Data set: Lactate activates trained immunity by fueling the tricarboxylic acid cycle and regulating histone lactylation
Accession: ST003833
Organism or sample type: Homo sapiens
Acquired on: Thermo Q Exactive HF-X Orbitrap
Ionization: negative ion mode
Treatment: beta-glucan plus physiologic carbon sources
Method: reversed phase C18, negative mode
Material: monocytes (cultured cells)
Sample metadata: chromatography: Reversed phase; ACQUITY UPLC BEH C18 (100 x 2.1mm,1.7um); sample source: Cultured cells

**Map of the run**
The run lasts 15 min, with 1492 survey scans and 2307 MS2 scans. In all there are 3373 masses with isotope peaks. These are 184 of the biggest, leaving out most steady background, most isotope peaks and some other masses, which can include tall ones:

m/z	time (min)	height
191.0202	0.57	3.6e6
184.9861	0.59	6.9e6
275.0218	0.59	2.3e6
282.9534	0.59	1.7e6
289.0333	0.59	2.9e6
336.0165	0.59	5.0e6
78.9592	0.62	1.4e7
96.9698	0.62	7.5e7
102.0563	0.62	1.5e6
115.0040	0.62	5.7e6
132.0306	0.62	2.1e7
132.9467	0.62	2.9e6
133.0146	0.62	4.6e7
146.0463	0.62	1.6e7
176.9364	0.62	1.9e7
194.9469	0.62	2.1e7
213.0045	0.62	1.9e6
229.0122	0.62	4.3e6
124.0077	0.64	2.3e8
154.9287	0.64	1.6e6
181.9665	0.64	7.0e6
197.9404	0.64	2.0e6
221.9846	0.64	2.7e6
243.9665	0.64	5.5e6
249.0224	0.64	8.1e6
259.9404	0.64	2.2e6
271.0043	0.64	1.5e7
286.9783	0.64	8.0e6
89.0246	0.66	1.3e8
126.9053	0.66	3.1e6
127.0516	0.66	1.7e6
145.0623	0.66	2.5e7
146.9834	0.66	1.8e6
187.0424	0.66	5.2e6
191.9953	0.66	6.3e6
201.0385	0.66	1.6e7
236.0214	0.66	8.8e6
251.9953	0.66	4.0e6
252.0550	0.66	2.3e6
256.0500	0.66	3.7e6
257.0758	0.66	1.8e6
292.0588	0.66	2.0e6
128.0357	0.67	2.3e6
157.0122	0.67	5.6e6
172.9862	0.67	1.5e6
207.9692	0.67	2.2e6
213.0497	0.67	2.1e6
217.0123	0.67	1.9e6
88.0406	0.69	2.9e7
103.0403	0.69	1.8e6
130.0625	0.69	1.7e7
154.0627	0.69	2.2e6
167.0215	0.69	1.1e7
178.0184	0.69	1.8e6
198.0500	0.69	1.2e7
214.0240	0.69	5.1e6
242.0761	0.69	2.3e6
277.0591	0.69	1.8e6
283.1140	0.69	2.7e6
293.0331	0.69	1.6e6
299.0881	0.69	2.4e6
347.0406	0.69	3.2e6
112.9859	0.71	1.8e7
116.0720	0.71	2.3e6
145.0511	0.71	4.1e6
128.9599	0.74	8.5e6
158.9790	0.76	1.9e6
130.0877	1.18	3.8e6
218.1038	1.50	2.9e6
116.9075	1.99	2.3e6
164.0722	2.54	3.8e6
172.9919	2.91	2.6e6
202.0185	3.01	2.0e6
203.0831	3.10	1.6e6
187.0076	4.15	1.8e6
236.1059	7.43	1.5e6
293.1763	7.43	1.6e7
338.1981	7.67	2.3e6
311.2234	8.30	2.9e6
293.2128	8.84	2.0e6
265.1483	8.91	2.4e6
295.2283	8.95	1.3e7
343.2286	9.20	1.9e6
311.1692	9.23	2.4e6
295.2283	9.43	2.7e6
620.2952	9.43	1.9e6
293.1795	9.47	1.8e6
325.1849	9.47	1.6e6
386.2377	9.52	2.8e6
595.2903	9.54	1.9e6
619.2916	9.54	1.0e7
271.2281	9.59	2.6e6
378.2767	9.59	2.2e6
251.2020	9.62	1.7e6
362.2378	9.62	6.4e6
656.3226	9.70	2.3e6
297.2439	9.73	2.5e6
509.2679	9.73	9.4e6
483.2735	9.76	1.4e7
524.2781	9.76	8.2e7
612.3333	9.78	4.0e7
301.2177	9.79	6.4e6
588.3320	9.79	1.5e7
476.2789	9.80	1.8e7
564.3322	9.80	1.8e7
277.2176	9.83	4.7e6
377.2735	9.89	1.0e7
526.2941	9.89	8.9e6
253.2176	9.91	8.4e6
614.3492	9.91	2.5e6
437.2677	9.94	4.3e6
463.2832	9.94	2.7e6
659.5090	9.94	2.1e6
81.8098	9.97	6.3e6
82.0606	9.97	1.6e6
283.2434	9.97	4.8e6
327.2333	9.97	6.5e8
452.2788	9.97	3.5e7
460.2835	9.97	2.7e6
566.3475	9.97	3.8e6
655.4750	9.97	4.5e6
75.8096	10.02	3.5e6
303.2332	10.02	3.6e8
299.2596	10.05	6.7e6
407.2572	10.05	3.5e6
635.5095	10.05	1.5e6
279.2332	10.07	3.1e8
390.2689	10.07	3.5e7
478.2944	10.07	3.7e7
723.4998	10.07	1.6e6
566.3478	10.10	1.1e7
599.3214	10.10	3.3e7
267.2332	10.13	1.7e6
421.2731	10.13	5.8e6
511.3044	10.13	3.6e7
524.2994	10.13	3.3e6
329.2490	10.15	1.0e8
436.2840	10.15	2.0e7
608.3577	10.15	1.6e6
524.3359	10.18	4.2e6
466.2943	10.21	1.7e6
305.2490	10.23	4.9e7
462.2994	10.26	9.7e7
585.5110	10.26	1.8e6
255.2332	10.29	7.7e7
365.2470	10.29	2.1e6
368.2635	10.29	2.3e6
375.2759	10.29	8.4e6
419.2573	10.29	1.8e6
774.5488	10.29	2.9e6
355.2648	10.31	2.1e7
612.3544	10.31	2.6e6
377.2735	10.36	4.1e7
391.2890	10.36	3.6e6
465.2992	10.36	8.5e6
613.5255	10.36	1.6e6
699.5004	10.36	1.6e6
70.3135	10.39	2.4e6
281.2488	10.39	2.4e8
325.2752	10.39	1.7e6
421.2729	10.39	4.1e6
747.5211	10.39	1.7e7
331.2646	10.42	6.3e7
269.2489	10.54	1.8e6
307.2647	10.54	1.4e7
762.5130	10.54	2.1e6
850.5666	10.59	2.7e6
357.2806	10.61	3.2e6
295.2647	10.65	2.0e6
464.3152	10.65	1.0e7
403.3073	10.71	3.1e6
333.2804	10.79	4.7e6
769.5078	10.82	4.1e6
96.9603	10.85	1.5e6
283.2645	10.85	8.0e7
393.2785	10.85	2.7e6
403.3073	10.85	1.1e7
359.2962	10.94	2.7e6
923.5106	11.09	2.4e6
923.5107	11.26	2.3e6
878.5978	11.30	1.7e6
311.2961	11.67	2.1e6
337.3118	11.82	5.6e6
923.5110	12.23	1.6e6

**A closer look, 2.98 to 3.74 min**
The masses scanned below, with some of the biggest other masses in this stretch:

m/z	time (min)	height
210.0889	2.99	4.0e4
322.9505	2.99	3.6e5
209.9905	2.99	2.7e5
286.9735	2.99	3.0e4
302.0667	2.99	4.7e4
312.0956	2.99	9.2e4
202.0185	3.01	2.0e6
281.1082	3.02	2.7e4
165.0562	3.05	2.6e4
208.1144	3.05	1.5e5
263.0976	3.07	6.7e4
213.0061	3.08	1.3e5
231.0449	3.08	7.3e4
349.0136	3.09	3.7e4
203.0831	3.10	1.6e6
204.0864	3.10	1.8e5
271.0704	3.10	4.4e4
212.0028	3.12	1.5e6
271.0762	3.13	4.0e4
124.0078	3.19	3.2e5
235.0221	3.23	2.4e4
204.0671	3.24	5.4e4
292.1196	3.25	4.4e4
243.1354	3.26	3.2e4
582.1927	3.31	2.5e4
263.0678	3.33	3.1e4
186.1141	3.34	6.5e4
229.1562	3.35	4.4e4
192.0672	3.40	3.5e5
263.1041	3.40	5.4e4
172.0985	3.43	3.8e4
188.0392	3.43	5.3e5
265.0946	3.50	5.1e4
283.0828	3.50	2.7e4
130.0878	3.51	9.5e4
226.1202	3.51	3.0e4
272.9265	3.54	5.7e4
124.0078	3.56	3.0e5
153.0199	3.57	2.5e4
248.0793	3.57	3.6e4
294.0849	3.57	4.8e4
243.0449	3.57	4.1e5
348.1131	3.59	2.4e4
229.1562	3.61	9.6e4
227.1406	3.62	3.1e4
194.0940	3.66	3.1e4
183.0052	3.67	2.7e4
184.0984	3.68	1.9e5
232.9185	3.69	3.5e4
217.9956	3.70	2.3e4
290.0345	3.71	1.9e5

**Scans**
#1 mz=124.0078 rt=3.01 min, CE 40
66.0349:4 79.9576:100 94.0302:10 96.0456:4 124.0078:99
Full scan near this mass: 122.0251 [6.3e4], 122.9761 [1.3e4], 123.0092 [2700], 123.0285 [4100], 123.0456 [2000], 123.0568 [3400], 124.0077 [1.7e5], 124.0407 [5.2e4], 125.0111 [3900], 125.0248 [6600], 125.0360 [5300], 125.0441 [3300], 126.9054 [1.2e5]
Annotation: [M-H]- of C2H7NO3S: Taurine, NCCS(=O)(=O)O. (p = 0.95). Class: Organic sulfonic acids and derivatives.
Ranked candidates for C2H7NO3S [M-H]-: Taurine, NCCS(=O)(=O)O: 95%; not listed: 5%

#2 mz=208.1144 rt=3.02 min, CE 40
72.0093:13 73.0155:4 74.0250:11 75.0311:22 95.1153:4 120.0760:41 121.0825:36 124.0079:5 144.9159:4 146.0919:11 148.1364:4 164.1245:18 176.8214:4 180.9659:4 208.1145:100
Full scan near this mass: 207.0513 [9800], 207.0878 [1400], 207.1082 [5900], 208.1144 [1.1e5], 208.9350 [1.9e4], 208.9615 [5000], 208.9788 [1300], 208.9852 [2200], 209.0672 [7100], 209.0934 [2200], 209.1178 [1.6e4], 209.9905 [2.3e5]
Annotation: Losses from the precursor: CO2 to 164.1245.

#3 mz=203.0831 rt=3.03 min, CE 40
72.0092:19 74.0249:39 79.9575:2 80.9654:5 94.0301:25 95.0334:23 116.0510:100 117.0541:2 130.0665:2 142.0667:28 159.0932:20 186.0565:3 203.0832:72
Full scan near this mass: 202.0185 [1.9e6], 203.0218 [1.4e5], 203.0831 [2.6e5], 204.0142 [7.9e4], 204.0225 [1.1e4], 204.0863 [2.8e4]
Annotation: [M-H]-, C11H12N2O2, NC(Cc1c[nH]c2ccccc12)C(=O)O, Tryptophan [level 2]. (Organoheterocyclic compounds > Indoles and derivatives).
Peak assignments: 72.0092 = C2H2NO2-; 74.0249 = C2H4NO2- glycinate; 116.0510 = C8H6N- (piece *c1c[nH]c2ccccc12); 130.0665 = C9H8N- (piece *Cc1c[nH]c2ccccc12); 142.0667 = C10H8N- (loss of CH3NO2); 159.0932 = C10H11N2- (loss of CO2); 186.0565 = C11H8NO2- (loss of NH3); 203.0832 = C11H11N2O2- precursor

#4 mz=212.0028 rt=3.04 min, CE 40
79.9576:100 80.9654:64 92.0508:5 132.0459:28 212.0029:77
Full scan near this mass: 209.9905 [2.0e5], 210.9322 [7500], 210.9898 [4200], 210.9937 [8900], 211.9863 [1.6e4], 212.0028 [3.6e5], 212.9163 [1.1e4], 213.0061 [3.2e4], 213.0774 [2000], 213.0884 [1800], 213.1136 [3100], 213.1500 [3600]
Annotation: Indoxyl sulfate, C8H7NO4S, [M-H]-, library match (level 2). SMILES O=S(=O)(O)Oc1c[nH]c2ccccc12. Belongs to Organic acids and derivatives > Organic sulfuric acids and derivatives.
Peak assignments: 80.9654 = HO3S-; 92.0508 = C6H6N-; 132.0459 = C8H6NO- (piece *Oc1c[nH]c2ccccc12); 212.0029 = C8H6NO4S- precursor

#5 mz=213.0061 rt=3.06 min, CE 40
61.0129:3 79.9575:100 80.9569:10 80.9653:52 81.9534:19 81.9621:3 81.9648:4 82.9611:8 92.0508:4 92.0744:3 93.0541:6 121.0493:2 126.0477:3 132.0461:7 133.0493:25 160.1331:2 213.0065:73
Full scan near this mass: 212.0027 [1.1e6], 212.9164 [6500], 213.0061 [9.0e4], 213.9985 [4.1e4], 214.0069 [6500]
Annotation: Tentatively Indoxyl sulfate, O=S(=O)(O)Oc1c[nH]c2ccccc12 (C8H7NO4S, [M-H]-). (p = 0.61) Class: Organic sulfuric acids and derivatives. The selected precursor is its M+1 isotope peak.

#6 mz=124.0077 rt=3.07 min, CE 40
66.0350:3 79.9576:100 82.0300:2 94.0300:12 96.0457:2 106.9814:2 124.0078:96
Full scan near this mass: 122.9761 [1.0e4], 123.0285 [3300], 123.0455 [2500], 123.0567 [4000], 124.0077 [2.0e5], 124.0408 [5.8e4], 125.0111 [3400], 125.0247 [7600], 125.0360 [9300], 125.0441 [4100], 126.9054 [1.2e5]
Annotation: [M-H]- of C2H7NO3S: Taurine, NCCS(=O)(=O)O. (p = 0.95). Class: Organic sulfonic acids and derivatives.
Ranked candidates for C2H7NO3S [M-H]-: Taurine, NCCS(=O)(=O)O: 95%; not listed: 5%

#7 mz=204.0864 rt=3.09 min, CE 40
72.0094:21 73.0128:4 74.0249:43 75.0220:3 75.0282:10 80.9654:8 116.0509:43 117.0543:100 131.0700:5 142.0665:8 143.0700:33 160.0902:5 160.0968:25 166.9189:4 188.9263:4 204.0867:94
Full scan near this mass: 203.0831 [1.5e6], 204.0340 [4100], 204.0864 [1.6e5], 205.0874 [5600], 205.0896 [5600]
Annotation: Ion formula C11H11N2O2-; adduct and structure open. The selected precursor is its M+1 isotope peak.

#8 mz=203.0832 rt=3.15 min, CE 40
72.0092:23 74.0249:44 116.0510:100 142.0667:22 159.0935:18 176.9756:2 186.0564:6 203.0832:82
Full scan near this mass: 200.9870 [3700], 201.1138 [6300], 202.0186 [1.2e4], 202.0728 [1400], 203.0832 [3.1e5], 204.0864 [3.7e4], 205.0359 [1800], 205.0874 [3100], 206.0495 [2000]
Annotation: Putatively Tryptophan (C11H12N2O2, [M-H]-): NC(Cc1c[nH]c2ccccc12)C(=O)O. (Indoles and derivatives).
Peak assignments: 72.0092 = C2H2NO2-; 74.0249 = C2H4NO2- glycinate; 116.0510 = C8H6N- (piece *c1c[nH]c2ccccc12); 142.0667 = C10H8N- (loss of CH3NO2); 159.0935 = C10H11N2- (loss of CO2); 186.0564 = C11H8NO2- (loss of NH3); 203.0832 = C11H11N2O2- precursor

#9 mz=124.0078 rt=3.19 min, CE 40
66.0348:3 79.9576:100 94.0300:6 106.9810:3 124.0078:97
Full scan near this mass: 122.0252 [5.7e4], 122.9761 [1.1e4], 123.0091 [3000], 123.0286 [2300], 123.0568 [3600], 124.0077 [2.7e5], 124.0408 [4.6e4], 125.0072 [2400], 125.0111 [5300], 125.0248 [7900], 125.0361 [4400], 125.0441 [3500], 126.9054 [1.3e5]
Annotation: [M-H]- of C2H7NO3S: Taurine, NCCS(=O)(=O)O. (p = 0.95). Class: Organic sulfonic acids and derivatives.
Ranked candidates for C2H7NO3S [M-H]-: Taurine, NCCS(=O)(=O)O: 95%; not listed: 5%

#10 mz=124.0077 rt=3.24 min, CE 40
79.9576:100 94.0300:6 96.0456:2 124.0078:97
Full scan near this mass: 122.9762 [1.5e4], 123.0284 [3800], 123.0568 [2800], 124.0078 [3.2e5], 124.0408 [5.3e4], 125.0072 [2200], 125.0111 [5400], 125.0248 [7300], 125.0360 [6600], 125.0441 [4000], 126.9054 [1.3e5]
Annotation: [M-H]- of C2H7NO3S: Taurine, NCCS(=O)(=O)O. (p = 0.95). Class: Organic sulfonic acids and derivatives.
Ranked candidates for C2H7NO3S [M-H]-: Taurine, NCCS(=O)(=O)O: 95%; not listed: 5%

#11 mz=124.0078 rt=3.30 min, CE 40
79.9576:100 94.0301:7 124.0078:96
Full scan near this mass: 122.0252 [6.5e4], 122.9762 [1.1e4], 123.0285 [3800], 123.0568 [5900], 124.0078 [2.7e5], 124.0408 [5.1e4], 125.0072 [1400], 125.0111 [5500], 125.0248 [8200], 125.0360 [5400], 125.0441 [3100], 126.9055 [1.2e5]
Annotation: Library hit: Taurine; C2H7NO3S; [M-H]-; NCCS(=O)(=O)O. Class: Organic acids and derivatives > Organic sulfonic acids and derivatives.

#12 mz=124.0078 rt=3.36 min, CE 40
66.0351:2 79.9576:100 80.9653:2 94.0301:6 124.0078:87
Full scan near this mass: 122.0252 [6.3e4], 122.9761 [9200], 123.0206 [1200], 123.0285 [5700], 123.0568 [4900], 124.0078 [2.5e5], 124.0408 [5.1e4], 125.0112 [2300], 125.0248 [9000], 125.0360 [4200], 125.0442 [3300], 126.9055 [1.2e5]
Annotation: [M-H]- of C2H7NO3S: Taurine, NCCS(=O)(=O)O. (p = 0.95). Class: Organic sulfonic acids and derivatives.
Ranked candidates for C2H7NO3S [M-H]-: Taurine, NCCS(=O)(=O)O: 95%; not listed: 5%

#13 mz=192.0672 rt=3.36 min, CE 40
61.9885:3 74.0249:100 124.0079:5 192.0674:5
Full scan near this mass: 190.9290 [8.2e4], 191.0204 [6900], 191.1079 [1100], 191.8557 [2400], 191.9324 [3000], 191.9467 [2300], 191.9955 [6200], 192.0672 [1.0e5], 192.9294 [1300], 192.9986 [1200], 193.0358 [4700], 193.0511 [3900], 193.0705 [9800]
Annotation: Ion formula C10H10NO3-; adduct and structure open. (p = 0.93).
Peak assignments: 74.0249 = C2H4NO2-; 192.0674 = C10H10NO3- precursor

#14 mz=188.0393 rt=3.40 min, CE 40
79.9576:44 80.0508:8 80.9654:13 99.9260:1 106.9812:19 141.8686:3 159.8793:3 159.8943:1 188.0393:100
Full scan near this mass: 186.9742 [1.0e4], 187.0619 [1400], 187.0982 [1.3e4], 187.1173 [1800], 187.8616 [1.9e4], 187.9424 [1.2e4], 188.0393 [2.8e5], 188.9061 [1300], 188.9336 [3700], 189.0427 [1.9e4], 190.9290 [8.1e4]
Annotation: Likely formula C7H11NO3S ([M-H]-, ion C7H10NO3S-). (p = 0.99).
Ranked candidates for C7H11NO3S [M-H]-: O=S(=O)(O)CCN1C=CC=CC1: 23%; not listed: 77%
Peak assignments: 80.0508 = C5H6N-; 80.9654 = HO3S-; 106.9812 = C2H3O3S- (loss of C5H7N); 188.0393 = C7H10NO3S- precursor

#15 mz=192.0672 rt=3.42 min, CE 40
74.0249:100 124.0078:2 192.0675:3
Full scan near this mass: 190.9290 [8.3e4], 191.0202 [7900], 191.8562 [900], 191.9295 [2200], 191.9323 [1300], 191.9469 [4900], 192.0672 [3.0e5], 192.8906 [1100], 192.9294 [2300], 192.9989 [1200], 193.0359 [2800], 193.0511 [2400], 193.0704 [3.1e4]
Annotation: Ion formula C10H10NO3-; adduct and structure open. (p = 0.93).
Peak assignments: 74.0249 = C2H4NO2-; 192.0675 = C10H10NO3- precursor

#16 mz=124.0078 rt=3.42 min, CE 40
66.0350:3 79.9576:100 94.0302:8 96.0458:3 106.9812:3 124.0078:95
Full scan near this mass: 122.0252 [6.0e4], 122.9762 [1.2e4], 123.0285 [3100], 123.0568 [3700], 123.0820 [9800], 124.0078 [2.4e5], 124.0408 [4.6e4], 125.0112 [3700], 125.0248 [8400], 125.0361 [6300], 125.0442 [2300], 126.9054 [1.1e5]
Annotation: [M-H]- of C2H7NO3S: Taurine, NCCS(=O)(=O)O. (p = 0.95). Class: Organic sulfonic acids and derivatives.
Ranked candidates for C2H7NO3S [M-H]-: Taurine, NCCS(=O)(=O)O: 95%; not listed: 5%

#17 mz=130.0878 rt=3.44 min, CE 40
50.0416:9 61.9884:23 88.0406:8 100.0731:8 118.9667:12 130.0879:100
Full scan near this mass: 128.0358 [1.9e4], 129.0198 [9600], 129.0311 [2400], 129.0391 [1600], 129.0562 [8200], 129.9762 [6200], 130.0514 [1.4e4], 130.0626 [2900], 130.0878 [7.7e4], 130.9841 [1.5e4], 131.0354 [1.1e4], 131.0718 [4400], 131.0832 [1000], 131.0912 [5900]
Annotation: Ion formula probably C6H12NO2-.

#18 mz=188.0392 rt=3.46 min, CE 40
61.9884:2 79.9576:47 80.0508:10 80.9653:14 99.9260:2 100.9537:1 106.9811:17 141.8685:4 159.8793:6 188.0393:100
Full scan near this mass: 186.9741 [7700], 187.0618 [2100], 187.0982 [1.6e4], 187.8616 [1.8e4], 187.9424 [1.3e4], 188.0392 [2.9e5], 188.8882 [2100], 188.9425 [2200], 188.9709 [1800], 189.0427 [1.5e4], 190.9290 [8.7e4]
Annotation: Ion formula C7H10NO3S-; adduct and structure open. (p = 1.00).
Peak assignments: 80.0508 = C5H6N-; 80.9653 = HO3S-; 106.9811 = C2H3O3S- (loss of C5H7N); 188.0393 = C7H10NO3S- precursor

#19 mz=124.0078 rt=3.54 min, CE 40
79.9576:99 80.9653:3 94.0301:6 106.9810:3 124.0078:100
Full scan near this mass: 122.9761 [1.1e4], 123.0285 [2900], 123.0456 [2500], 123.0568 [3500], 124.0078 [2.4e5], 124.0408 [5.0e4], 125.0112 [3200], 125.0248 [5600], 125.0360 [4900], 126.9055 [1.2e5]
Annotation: [M-H]- of C2H7NO3S: Taurine, NCCS(=O)(=O)O. (p = 0.95). Class: Organic sulfonic acids and derivatives.
Ranked candidates for C2H7NO3S [M-H]-: Taurine, NCCS(=O)(=O)O: 95%; not listed: 5%

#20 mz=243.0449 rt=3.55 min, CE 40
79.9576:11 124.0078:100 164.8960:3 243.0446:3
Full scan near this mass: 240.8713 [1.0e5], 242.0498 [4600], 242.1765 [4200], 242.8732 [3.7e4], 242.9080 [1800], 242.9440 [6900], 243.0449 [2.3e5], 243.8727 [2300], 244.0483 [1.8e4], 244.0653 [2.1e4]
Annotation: Ion formula probably C9H11N2O4S-. (p = 0.62).
Peak assignments: 124.0078 = C2H6NO3S-; 243.0446 = C9H11N2O4S- precursor

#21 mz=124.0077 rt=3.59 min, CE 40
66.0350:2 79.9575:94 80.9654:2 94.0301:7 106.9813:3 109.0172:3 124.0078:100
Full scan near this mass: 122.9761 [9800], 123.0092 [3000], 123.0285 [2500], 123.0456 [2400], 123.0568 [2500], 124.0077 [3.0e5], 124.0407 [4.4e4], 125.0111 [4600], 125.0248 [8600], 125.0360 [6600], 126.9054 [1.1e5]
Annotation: [M-H]- of C2H7NO3S: Taurine, NCCS(=O)(=O)O. (p = 0.95). Class: Organic sulfonic acids and derivatives.
Ranked candidates for C2H7NO3S [M-H]-: Taurine, NCCS(=O)(=O)O: 95%; not listed: 5%

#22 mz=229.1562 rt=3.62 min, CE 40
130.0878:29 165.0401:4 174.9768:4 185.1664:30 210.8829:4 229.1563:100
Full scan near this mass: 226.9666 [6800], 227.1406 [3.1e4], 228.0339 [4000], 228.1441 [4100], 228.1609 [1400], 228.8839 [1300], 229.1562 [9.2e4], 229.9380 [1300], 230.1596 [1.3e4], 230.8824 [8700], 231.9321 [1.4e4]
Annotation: Likely formula C11H22N2O3 ([M-H]-, ion C11H21N2O3-). (p = 0.90). Class: Carboxylic acids and derivatives.
Ranked candidates for C11H22N2O3 [M-H]-: Valylleucine, CC(C)CC(NC(=O)C(N)C(C)C)C(=O)O: 35%; 2-(5-aminopentanoylamino)-4-methylpentanoic acid, CC(C)CC(NC(=O)CCCCN)C(=O)O: 18%; not listed: 47%
Peak assignments: 130.0878 = C6H12NO2- (loss of C5H9NO); 185.1664 = C10H21N2O- (loss of CO2); 229.1563 = C11H21N2O3- precursor

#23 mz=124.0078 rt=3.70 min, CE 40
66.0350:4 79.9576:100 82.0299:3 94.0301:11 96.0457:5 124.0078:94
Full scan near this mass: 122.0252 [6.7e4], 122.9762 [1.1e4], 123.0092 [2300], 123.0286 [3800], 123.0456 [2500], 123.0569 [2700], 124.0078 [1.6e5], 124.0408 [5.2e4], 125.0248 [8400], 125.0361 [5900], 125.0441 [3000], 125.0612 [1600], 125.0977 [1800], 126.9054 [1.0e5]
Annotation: [M-H]- of C2H7NO3S: Taurine, NCCS(=O)(=O)O. (p = 0.95). Class: Organic sulfonic acids and derivatives.
Ranked candidates for C2H7NO3S [M-H]-: Taurine, NCCS(=O)(=O)O: 95%; not listed: 5%

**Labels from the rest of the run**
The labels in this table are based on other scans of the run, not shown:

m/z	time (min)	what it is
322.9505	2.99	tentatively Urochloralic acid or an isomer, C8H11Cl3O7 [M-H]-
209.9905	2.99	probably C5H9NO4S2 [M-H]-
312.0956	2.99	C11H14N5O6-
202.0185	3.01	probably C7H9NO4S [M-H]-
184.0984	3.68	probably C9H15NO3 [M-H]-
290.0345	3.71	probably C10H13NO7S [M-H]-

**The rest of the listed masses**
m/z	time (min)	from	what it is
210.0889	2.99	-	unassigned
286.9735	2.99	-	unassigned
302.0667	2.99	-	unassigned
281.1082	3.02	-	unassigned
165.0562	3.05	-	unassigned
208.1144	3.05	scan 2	unassigned
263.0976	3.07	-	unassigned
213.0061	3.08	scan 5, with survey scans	probably an isotope peak of 212.0028
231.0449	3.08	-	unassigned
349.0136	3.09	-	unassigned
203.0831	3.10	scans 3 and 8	putatively Tryptophan, C11H12N2O2 [M-H]-
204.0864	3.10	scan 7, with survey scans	probably an isotope peak of 203.0831
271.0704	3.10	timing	probably [M-H+HCOONa]- of the molecule that gives 203.0831 (putatively Tryptophan)
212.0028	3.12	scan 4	putatively Indoxyl sulfate, C8H7NO4S [M-H]-
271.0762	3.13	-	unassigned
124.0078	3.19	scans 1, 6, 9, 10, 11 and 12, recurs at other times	Taurine, C2H7NO3S [M-H]- (perhaps background, or a peak's tail)
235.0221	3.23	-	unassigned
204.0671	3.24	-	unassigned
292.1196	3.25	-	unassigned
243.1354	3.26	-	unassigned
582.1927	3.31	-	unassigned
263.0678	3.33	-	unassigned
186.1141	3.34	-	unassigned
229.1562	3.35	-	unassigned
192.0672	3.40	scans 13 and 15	C10H10NO3-
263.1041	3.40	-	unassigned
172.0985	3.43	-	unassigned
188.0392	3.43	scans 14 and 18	probably C7H11NO3S [M-H]-
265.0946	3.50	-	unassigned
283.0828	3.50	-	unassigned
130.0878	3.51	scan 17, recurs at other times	tentatively C6H12NO2- (perhaps background, or a peak's tail)
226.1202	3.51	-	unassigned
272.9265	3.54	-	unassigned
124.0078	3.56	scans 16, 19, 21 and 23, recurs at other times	Taurine, C2H7NO3S [M-H]- (perhaps background, or a peak's tail)
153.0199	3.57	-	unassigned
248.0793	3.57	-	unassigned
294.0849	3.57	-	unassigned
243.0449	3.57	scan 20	tentatively C9H11N2O4S-
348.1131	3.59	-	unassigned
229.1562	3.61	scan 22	probably C11H22N2O3 [M-H]-
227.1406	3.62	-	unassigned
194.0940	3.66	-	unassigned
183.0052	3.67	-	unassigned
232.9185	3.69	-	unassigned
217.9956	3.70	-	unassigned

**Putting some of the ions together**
- At 3.10 min, 2 masses probably come from one molecule, putatively Tryptophan (C11H12N2O2): 203.0831 [M-H]- and 271.0704 [M-H+HCOONa]-.